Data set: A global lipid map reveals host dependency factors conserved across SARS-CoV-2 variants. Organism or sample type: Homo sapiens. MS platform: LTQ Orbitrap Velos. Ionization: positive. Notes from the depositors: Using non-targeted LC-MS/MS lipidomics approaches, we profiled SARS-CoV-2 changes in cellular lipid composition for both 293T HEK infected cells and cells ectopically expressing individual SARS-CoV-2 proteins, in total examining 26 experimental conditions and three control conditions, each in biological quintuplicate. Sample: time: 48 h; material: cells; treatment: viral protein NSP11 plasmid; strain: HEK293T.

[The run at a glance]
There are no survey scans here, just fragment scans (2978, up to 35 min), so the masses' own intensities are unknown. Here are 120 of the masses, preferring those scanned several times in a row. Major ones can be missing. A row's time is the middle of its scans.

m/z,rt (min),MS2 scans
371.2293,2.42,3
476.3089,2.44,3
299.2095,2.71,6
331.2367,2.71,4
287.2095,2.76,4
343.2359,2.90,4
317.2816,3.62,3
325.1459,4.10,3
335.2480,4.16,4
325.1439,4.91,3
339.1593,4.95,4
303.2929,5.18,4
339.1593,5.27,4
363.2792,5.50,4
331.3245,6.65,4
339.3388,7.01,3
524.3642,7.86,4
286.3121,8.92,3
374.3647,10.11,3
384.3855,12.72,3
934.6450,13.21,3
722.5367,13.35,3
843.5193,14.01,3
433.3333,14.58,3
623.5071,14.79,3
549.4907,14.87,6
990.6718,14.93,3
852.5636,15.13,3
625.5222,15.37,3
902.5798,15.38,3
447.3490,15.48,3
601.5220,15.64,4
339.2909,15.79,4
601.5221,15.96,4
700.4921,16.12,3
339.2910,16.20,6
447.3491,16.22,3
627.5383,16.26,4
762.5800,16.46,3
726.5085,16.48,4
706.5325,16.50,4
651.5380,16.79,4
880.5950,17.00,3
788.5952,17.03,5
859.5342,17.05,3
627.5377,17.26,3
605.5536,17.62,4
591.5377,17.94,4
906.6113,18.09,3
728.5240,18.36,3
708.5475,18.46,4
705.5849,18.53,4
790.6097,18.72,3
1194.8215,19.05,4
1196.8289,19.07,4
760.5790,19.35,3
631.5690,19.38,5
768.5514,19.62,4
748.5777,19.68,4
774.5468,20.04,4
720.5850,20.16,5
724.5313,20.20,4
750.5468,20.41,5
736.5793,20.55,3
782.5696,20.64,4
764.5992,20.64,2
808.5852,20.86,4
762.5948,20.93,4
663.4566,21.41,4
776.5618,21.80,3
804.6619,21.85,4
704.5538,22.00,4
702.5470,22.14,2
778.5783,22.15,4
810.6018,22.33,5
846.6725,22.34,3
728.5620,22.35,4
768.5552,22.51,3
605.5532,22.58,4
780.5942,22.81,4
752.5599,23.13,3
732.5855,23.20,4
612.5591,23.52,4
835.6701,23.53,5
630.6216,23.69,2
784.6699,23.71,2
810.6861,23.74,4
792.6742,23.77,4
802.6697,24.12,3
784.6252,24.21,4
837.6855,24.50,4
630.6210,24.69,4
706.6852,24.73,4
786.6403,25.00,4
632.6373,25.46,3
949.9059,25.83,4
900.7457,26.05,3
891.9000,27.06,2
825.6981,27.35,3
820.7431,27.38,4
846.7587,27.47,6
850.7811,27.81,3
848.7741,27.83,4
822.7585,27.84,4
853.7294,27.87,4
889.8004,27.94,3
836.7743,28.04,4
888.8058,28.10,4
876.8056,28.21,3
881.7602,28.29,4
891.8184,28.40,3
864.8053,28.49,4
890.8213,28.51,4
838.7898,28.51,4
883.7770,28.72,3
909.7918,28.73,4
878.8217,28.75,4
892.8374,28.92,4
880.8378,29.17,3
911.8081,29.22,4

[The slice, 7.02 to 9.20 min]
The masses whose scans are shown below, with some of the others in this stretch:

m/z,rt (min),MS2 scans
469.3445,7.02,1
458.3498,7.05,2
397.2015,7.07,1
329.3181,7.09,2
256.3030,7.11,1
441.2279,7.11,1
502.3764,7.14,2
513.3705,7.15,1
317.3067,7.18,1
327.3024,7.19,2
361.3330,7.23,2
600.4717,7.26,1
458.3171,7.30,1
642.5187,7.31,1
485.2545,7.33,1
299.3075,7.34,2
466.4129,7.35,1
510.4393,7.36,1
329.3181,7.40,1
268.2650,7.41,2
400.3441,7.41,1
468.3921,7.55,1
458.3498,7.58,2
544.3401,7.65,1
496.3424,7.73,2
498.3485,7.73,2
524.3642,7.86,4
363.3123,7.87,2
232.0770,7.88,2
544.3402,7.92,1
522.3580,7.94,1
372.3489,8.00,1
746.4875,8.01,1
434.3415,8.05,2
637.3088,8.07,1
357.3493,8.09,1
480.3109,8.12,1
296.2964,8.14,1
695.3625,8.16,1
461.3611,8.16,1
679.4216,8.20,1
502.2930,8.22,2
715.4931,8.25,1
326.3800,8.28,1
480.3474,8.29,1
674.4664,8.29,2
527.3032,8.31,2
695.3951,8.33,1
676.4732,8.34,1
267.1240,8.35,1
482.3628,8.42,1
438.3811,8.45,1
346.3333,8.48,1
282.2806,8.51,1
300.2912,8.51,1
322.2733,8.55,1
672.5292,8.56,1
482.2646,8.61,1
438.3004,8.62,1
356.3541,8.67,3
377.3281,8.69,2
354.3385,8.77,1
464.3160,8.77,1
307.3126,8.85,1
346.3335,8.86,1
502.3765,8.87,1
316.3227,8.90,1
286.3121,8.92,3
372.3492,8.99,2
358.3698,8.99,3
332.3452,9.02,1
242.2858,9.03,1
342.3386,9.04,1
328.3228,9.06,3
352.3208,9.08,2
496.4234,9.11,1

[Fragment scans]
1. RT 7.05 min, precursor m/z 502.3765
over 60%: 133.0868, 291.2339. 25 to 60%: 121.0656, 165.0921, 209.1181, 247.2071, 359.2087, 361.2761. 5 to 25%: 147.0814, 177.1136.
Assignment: Tentatively CCCCCCCCCc1ccc(OCCOCCOCCOCCOCCOCCO)cc1 or a related isomer (C27H48O7, [M+NH4]+). Estimated probability 0.51.
Annotated peaks:
  121.0656: C8H9O+
  147.0814: C10H11O+
  165.0921: C10H13O2+
  209.1181: C12H17O3+
  247.2071: C17H27O+
  359.2087: C18H31O7+
Possible structures for C27H48O7 [M+NH4]+ (probability):
  0.37 CCCCCCCCCc1ccc(OCCOCCOCCOCCOCCOCCO)cc1
  0.29 CCCCCCC(C)(C)c1ccc(OCCOCCOCCOCCOCCOCCO)cc1
  0.04 CCC(C)CCC(CC)c1ccc(OCCOCCOCCOCCOCCOCCO)cc1
  0.30 not listed

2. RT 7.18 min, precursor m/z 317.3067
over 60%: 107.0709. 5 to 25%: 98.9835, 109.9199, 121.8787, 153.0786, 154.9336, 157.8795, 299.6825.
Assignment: Ion formula probably C19H41O3+. Estimated probability 0.51.
Annotated peaks:
  107.0709: C4H11O3+

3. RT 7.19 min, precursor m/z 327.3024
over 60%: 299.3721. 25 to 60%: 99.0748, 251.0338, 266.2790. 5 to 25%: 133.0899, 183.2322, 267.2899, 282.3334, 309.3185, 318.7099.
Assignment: Ion formula C19H39N2O2+; adduct and structure open. This scan alone may not settle the call. Much of the strong signal is not assigned to this ion.

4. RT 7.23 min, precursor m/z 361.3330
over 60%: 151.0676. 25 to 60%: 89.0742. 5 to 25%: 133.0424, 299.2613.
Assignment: Ion formula C21H45O4+; adduct and structure open. This scan alone may not settle the call. Much of the strong signal is not assigned to this ion.

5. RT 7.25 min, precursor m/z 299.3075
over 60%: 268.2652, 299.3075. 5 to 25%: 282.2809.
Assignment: Likely formula C18H38N2O ([M+H]+, ion C18H39N2O+). Estimated probability 1.00.
Annotated peaks:
  268.2652: C17H34NO+ (CH5N lost)
  282.2809: C18H36NO+ (NH3 lost)
  299.3075: C18H39N2O+ (precursor)
Possible structures for C18H38N2O [M+H]+ (probability):
  0.44 N-[3-(methylamino)propyl]tetradecanamide, CCCCCCCCCCCCCC(=O)NCCCNC
  0.56 not listed

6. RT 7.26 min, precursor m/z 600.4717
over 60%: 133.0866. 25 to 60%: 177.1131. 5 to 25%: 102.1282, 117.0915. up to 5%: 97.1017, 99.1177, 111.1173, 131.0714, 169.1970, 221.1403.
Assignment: [M+NH4]+ of C30H62O10; probably Polidocanol, CCCCCCCCCCCCOCCOCCOCCOCCOCCOCCOCCOCCOCCO or a near isomer. Estimated probability 0.75.
Annotated peaks:
  97.1017: C7H13+
  111.1173: C8H15+
  117.0915: C6H13O2+
  133.0866: C6H13O3+
  177.1131: C8H17O4+

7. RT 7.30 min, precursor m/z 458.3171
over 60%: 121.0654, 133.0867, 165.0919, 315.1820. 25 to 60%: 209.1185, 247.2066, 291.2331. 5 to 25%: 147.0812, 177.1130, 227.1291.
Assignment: Low-mass fragments fit 165.0919 C10H13O2+, 133.0867 C6H13O3+, 121.0654 C8H9O+. Often a marker: 133.0867 (polyethylene glycol unit); isomers are possible.

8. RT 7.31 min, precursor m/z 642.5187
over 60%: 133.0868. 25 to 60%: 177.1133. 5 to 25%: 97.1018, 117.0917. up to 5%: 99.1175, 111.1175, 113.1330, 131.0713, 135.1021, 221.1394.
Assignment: Likely formula C33H68O10 ([M+NH4]+, ion C33H72NO10+). Estimated probability 0.99. Likely class: Organooxygen compounds.
Annotated peaks:
  97.1018: C7H13+
  99.1175: C7H15+
  111.1175: C8H15+
  113.1330: C8H17+
  117.0917: C6H13O2+
  131.0713: C6H11O3+
  133.0868: C6H13O3+
  177.1133: C8H17O4+
  221.1394: C10H21O5+

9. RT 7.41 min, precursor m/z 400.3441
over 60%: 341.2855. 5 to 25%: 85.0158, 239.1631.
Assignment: Ion formula C23H46NO4+; adduct and structure open. Much of the strong signal is not assigned to this ion.

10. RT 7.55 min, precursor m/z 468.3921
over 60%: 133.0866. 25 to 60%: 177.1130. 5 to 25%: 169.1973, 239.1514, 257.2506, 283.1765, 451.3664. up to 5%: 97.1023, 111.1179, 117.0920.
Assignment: Likely formula C24H50O7 ([M+NH4]+, ion C24H54NO7+). Estimated probability 0.99.
Annotated peaks:
  97.1023: C7H13+
  111.1179: C8H15+
  117.0920: C6H13O2+
  283.1765: C12H27O7+
  451.3664: C24H51O7+ (NH3 lost)
Possible structures for C24H50O7 [M+NH4]+ (probability):
  0.55 Hexaethylene glycol monododecyl ether, CCCCCCCCCCCCOCCOCCOCCOCCOCCOCCO
  0.45 not listed

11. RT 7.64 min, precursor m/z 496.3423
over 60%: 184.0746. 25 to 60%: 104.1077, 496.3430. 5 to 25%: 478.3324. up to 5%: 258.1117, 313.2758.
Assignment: Fragments are those of a lysophosphatidylcholine. Mass fits LPC 16:0, C24H50NO7P, as [M+H]+.
Annotated peaks:
  104.1077: C5H14NO+
  184.0746: C5H15NO4P+
  478.3324: C24H49NO6P+ (H2O lost)
  496.3430: C24H51NO7P+ (precursor)

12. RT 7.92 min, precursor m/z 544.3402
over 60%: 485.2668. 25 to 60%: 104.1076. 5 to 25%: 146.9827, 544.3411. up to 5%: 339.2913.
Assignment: Likely formula C26H52NO7P ([M+Na]+, ion C26H52NNaO7P+). Estimated probability 0.96.
Annotated peaks:
  104.1076: C5H14NO+
  146.9827: C2H5NaO4P+
  485.2668: C23H43NaO7P+ (C3H9N lost)
  544.3411: C26H52NNaO7P+ (precursor)

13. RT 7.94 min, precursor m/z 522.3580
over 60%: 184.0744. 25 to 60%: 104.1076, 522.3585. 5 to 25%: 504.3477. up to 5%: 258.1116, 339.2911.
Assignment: Comes out with scan 12, and the two masses fit one molecule, C26H52NO7P, as [M+Na]+ there and [M+H]+ here. LPC 18:1, C26H52NO7P, [M+H]+; lysophosphatidylcholine by its class-specific fragments.
Annotated peaks:
  104.1076: C5H14NO+
  184.0744: C5H15NO4P+
  504.3477: C26H51NO6P+ (H2O lost)
  522.3585: C26H53NO7P+ (precursor)

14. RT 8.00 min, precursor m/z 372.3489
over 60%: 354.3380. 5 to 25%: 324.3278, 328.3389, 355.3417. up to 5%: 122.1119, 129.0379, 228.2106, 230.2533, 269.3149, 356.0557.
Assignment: Ion formula C22H46NO3+; adduct and structure open. Estimated probability 0.96.
Annotated peaks:
  324.3278: C21H42NO+ (CH4O2 lost)
  354.3380: C22H44NO2+ (H2O lost)

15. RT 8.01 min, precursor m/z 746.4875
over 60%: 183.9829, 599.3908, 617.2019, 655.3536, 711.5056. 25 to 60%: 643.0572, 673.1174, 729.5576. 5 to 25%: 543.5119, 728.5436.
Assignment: Ion formula probably C42H68NO10+. Much of the strong signal is not assigned to this ion.

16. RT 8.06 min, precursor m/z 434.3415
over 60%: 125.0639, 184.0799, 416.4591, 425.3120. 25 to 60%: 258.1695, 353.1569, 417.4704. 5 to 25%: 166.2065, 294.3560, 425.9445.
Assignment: Ion formula probably C23H49NO4P+. Much of the strong signal is not assigned to this ion.

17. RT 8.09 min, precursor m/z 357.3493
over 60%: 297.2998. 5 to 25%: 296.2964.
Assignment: Ion formula C21H45N2O2+; adduct and structure open. This scan alone may not settle the call.

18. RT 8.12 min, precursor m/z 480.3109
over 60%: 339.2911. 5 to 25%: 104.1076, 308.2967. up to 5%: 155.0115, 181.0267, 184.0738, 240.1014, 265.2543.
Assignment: Fragments are those of a lysophosphatidylethanolamine. Mass fits LPE 18:1, C23H46NO7P, as [M+H]+.
Annotated peaks:
  308.2967: C20H38NO+
  339.2911: C21H39O3+

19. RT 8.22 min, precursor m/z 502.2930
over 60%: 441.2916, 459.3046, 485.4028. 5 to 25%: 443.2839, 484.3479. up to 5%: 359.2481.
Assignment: Ion formula C23H46NNaO7P+; adduct and structure open. This ion alone may not settle the call. Much of the strong signal is not assigned to this ion.

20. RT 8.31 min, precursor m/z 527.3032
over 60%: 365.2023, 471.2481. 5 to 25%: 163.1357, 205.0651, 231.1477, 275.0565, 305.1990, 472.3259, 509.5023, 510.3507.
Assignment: Ion formula probably C31H43O7+. This scan alone may not settle the call. Much of the strong signal is not assigned to this ion.

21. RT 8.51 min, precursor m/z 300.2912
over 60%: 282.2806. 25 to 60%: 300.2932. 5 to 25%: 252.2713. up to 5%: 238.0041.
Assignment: A weak lead: SPB 18:1;O2, C18H37NO2, [M+H]+. Estimated probability 0.52.
Annotated peaks:
  282.2806: C18H36NO+ (H2O lost)
  300.2932: C18H38NO2+ (precursor)

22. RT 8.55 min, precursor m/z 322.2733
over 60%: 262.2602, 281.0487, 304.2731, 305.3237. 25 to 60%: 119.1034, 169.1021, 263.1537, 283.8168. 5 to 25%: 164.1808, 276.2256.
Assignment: Comes out with scan 21, and together they fit one molecule, C18H37NO2, as [M+H]+ there and [M+Na]+ here. That would make the ion C18H37NNaO2+.

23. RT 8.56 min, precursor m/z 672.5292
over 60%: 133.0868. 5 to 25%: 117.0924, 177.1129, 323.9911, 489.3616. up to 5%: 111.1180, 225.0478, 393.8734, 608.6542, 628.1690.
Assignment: Tentatively CCCCCCCCCCCCCCOCCOCCOCCOCCOCCOCCOCCOCCOCCOCCO or a related isomer (C34H70O11, [M+NH4]+). Estimated probability 0.52.
Annotated peaks:
  111.1180: C8H15+
  117.0924: C6H13O2+
  133.0868: C6H13O3+
  177.1129: C8H17O4+
Possible structures for C34H70O11 [M+NH4]+ (probability):
  0.47 CCCCCCCCCCCCCCOCCOCCOCCOCCOCCOCCOCCOCCOCCOCCO
  0.53 not listed

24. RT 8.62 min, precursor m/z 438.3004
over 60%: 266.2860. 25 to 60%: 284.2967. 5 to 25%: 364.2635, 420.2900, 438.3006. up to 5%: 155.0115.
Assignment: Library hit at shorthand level: LPE O-16:1 | C21H44NO6P | [M+H]+.
Annotated peaks:
  155.0115: C3H8O5P+
  266.2860: C18H36N+
  284.2967: C18H38NO+
  420.2900: C21H43NO5P+ (H2O lost)
  438.3006: C21H45NO6P+ (precursor)

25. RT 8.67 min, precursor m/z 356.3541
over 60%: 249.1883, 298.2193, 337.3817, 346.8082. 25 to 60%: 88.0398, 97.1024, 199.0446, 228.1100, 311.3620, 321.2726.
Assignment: Ion formula probably C22H46NO2+. Much of the strong signal is not assigned to this ion.

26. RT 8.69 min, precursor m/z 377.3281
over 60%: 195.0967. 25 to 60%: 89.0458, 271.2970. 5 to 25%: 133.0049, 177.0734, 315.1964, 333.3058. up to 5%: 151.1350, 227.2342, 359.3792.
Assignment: Ion formula C21H45O5+; adduct and structure open. This scan alone may not settle the call. Much of the strong signal is not assigned to this ion.

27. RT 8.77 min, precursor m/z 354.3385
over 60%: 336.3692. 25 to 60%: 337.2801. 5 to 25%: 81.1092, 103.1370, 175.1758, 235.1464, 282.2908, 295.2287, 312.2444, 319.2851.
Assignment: Ion formula probably C22H44NO2+. Much of the strong signal is not assigned to this ion.

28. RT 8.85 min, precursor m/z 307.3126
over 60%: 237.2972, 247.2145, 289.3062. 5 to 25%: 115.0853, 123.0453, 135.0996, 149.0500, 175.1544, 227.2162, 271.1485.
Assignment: Ion formula probably C20H39N2+. This scan alone may not settle the call. Much of the strong signal is not assigned to this ion.

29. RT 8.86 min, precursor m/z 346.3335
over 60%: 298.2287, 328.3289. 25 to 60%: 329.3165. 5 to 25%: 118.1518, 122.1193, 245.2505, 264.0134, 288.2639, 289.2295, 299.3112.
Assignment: Ion formula probably C20H44NO3+. This scan alone may not settle the call. Much of the strong signal is not assigned to this ion.

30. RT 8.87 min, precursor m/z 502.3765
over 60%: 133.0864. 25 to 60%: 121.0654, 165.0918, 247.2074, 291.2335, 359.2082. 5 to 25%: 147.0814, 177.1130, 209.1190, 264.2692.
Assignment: Tentatively CCCCCCCCCc1ccc(OCCOCCOCCOCCOCCOCCO)cc1 or a related isomer (C27H48O7, [M+NH4]+). Estimated probability 0.51.
Annotated peaks:
  121.0654: C8H9O+
  147.0814: C10H11O+
  165.0918: C10H13O2+
  209.1190: C12H17O3+
  247.2074: C17H27O+
  264.2692: C18H34N+
  359.2082: C18H31O7+
Possible structures for C27H48O7 [M+NH4]+ (probability):
  0.37 CCCCCCCCCc1ccc(OCCOCCOCCOCCOCCOCCO)cc1
  0.29 CCCCCCC(C)(C)c1ccc(OCCOCCOCCOCCOCCOCCO)cc1
  0.04 CCC(C)CCC(CC)c1ccc(OCCOCCOCCOCCOCCOCCO)cc1
  0.30 not listed

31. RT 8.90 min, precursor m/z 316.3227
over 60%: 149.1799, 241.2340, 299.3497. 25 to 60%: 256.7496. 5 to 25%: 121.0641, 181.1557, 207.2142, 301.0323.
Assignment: Ion formula probably C19H42NO2+. Much of the strong signal is not assigned to this ion.

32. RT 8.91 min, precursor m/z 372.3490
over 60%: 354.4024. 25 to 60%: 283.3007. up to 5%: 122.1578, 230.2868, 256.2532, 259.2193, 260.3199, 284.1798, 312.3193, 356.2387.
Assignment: Ion formula probably C22H46NO3+. Much of the strong signal is not assigned to this ion.

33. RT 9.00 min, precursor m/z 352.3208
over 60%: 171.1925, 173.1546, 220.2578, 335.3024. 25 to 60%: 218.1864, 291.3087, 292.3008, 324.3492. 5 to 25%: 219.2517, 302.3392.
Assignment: Ion formula probably C20H43NNaO2+. This ion alone may not settle the call. Much of the strong signal is not assigned to this ion.

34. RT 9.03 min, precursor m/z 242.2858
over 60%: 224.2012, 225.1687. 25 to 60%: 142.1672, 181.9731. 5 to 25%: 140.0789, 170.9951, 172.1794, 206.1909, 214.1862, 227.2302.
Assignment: Ion formula C16H36N+; adduct and structure open. This scan alone may not settle the call. Much of the strong signal is not assigned to this ion.

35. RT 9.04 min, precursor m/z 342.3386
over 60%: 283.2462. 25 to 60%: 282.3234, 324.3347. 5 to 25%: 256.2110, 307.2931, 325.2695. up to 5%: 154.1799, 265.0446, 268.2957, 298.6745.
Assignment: Ion formula probably C21H44NO2+. This scan alone may not settle the call. Much of the strong signal is not assigned to this ion.

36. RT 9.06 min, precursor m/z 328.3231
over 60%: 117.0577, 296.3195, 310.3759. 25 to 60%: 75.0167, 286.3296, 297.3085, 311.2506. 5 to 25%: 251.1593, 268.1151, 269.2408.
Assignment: Ion formula probably C20H42NO2+. This scan alone may not settle the call. Much of the strong signal is not assigned to this ion.

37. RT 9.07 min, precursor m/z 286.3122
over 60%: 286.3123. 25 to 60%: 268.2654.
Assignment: Ion formula probably C18H40NO+. This scan alone may not settle the call.

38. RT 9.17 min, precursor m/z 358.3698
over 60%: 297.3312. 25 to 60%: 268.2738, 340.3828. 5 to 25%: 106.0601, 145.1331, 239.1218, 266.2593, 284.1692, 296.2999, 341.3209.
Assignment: Ion formula probably C22H48NO2+.

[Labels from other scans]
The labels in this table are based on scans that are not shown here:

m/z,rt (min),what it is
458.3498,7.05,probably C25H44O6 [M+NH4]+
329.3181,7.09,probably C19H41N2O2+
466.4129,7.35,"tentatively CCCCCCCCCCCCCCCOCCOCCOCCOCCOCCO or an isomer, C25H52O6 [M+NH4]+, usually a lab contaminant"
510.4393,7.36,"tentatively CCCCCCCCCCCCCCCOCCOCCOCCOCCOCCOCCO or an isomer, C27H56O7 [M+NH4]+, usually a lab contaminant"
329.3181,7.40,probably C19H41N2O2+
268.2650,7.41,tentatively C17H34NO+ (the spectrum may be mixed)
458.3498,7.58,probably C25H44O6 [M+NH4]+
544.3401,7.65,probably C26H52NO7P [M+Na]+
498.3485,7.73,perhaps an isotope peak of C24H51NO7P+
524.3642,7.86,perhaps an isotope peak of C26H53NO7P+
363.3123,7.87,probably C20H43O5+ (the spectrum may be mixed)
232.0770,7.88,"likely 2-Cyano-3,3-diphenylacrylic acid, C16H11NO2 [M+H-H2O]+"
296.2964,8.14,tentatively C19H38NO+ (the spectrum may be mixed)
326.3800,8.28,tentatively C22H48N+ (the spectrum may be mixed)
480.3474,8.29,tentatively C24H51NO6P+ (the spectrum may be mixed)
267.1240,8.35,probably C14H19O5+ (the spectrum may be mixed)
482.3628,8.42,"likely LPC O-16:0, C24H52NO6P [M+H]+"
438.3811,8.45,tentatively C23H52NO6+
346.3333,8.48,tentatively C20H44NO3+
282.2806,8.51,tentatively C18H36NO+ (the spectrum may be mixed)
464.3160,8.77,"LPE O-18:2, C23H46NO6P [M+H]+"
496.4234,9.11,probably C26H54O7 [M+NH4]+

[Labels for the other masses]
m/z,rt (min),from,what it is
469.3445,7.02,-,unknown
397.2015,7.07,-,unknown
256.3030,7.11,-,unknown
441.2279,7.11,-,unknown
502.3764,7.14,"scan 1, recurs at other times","tentatively CCCCCCCCCc1ccc(OCCOCCOCCOCCOCCOCCO)cc1 or an isomer, C27H48O7 [M+NH4]+, usually a lab contaminant (perhaps background, or a peak's tail)"
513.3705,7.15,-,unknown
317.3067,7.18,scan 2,tentatively C19H41O3+
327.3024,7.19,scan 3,probably C19H39N2O2+ (the spectrum may be mixed)
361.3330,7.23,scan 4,probably C21H45O4+ (the spectrum may be mixed)
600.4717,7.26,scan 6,"likely Polidocanol or an isomer, C30H62O10 [M+NH4]+, usually a lab contaminant"
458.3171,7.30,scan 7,unknown
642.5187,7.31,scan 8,probably C33H68O10 [M+NH4]+
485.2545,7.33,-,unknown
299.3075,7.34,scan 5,probably C18H38N2O [M+H]+
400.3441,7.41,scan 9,probably C23H46NO4+ (the spectrum may be mixed)
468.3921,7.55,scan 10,probably C24H50O7 [M+NH4]+
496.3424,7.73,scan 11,"LPC 16:0, C24H50NO7P [M+H]+"
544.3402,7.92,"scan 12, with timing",probably [M+Na]+ of the molecule that gives 522.3580 (LPC 18:1)
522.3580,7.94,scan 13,"LPC 18:1, C26H52NO7P [M+H]+"
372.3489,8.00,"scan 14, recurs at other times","C22H46NO3+ (perhaps background, or a peak's tail)"
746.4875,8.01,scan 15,tentatively C42H68NO10+ (the spectrum may be mixed)
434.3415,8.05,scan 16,tentatively C23H49NO4P+ (the spectrum may be mixed)
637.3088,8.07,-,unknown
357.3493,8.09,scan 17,probably C21H45N2O2+
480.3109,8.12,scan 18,"LPE 18:1, C23H46NO7P [M+H]+"
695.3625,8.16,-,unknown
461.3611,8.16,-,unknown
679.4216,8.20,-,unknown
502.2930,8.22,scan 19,probably C23H46NNaO7P+ (the spectrum may be mixed)
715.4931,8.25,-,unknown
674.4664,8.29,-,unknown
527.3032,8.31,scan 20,tentatively C31H43O7+ (the spectrum may be mixed)
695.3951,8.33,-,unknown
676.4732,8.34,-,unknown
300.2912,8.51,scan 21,"tentatively SPB 18:1;O2, C18H37NO2 [M+H]+"
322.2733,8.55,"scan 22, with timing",probably [M+Na]+ of the molecule that gives 300.2912 (tentatively SPB 18:1;O2)
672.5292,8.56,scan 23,"tentatively CCCCCCCCCCCCCCOCCOCCOCCOCCOCCOCCOCCOCCOCCOCCO or an isomer, C34H70O11 [M+NH4]+, usually a lab contaminant"
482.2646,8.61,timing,probably [M+2Na-H]+ of the molecule that gives 438.3004 (putatively LPE O-16:1)
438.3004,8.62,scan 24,"putatively LPE O-16:1, C21H44NO6P [M+H]+"
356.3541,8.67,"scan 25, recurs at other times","tentatively C22H46NO2+ (the spectrum may be mixed) (perhaps background, or a peak's tail)"
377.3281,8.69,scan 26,probably C21H45O5+ (the spectrum may be mixed)
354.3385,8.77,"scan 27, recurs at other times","tentatively C22H44NO2+ (the spectrum may be mixed) (perhaps background, or a peak's tail)"
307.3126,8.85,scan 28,tentatively C20H39N2+ (the spectrum may be mixed)
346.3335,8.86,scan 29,tentatively C20H44NO3+ (the spectrum may be mixed)
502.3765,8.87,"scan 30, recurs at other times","tentatively CCCCCCCCCc1ccc(OCCOCCOCCOCCOCCOCCO)cc1 or an isomer, C27H48O7 [M+NH4]+, usually a lab contaminant (perhaps background, or a peak's tail)"
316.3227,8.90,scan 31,tentatively C19H42NO2+ (the spectrum may be mixed)
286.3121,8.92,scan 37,tentatively C18H40NO+
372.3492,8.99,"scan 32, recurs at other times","tentatively C22H46NO3+ (the spectrum may be mixed) (perhaps background, or a peak's tail)"
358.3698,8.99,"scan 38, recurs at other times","tentatively C22H48NO2+ (perhaps background, or a peak's tail)"
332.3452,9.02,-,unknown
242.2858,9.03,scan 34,probably C16H36N+ (the spectrum may be mixed)
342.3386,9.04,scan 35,tentatively C21H44NO2+ (the spectrum may be mixed)
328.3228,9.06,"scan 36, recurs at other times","tentatively C20H42NO2+ (the spectrum may be mixed) (perhaps background, or a peak's tail)"
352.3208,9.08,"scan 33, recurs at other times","tentatively C20H43NNaO2+ (the spectrum may be mixed) (perhaps background, or a peak's tail)"

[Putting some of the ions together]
- At 7.94 min, 2 masses probably come from one molecule, LPC 18:1 (C26H52NO7P): 522.3580 [M+H]+ and 544.3402 [M+Na]+.
- At 8.51 min, 2 masses probably come from one molecule, tentatively SPB 18:1;O2 (C18H37NO2): 300.2912 [M+H]+ and 322.2733 [M+Na]+.
- At 8.62 min, 2 masses probably come from one molecule, putatively LPE O-16:1 (C21H44NO6P): 438.3004 [M+H]+ and 482.2646 [M+2Na-H]+.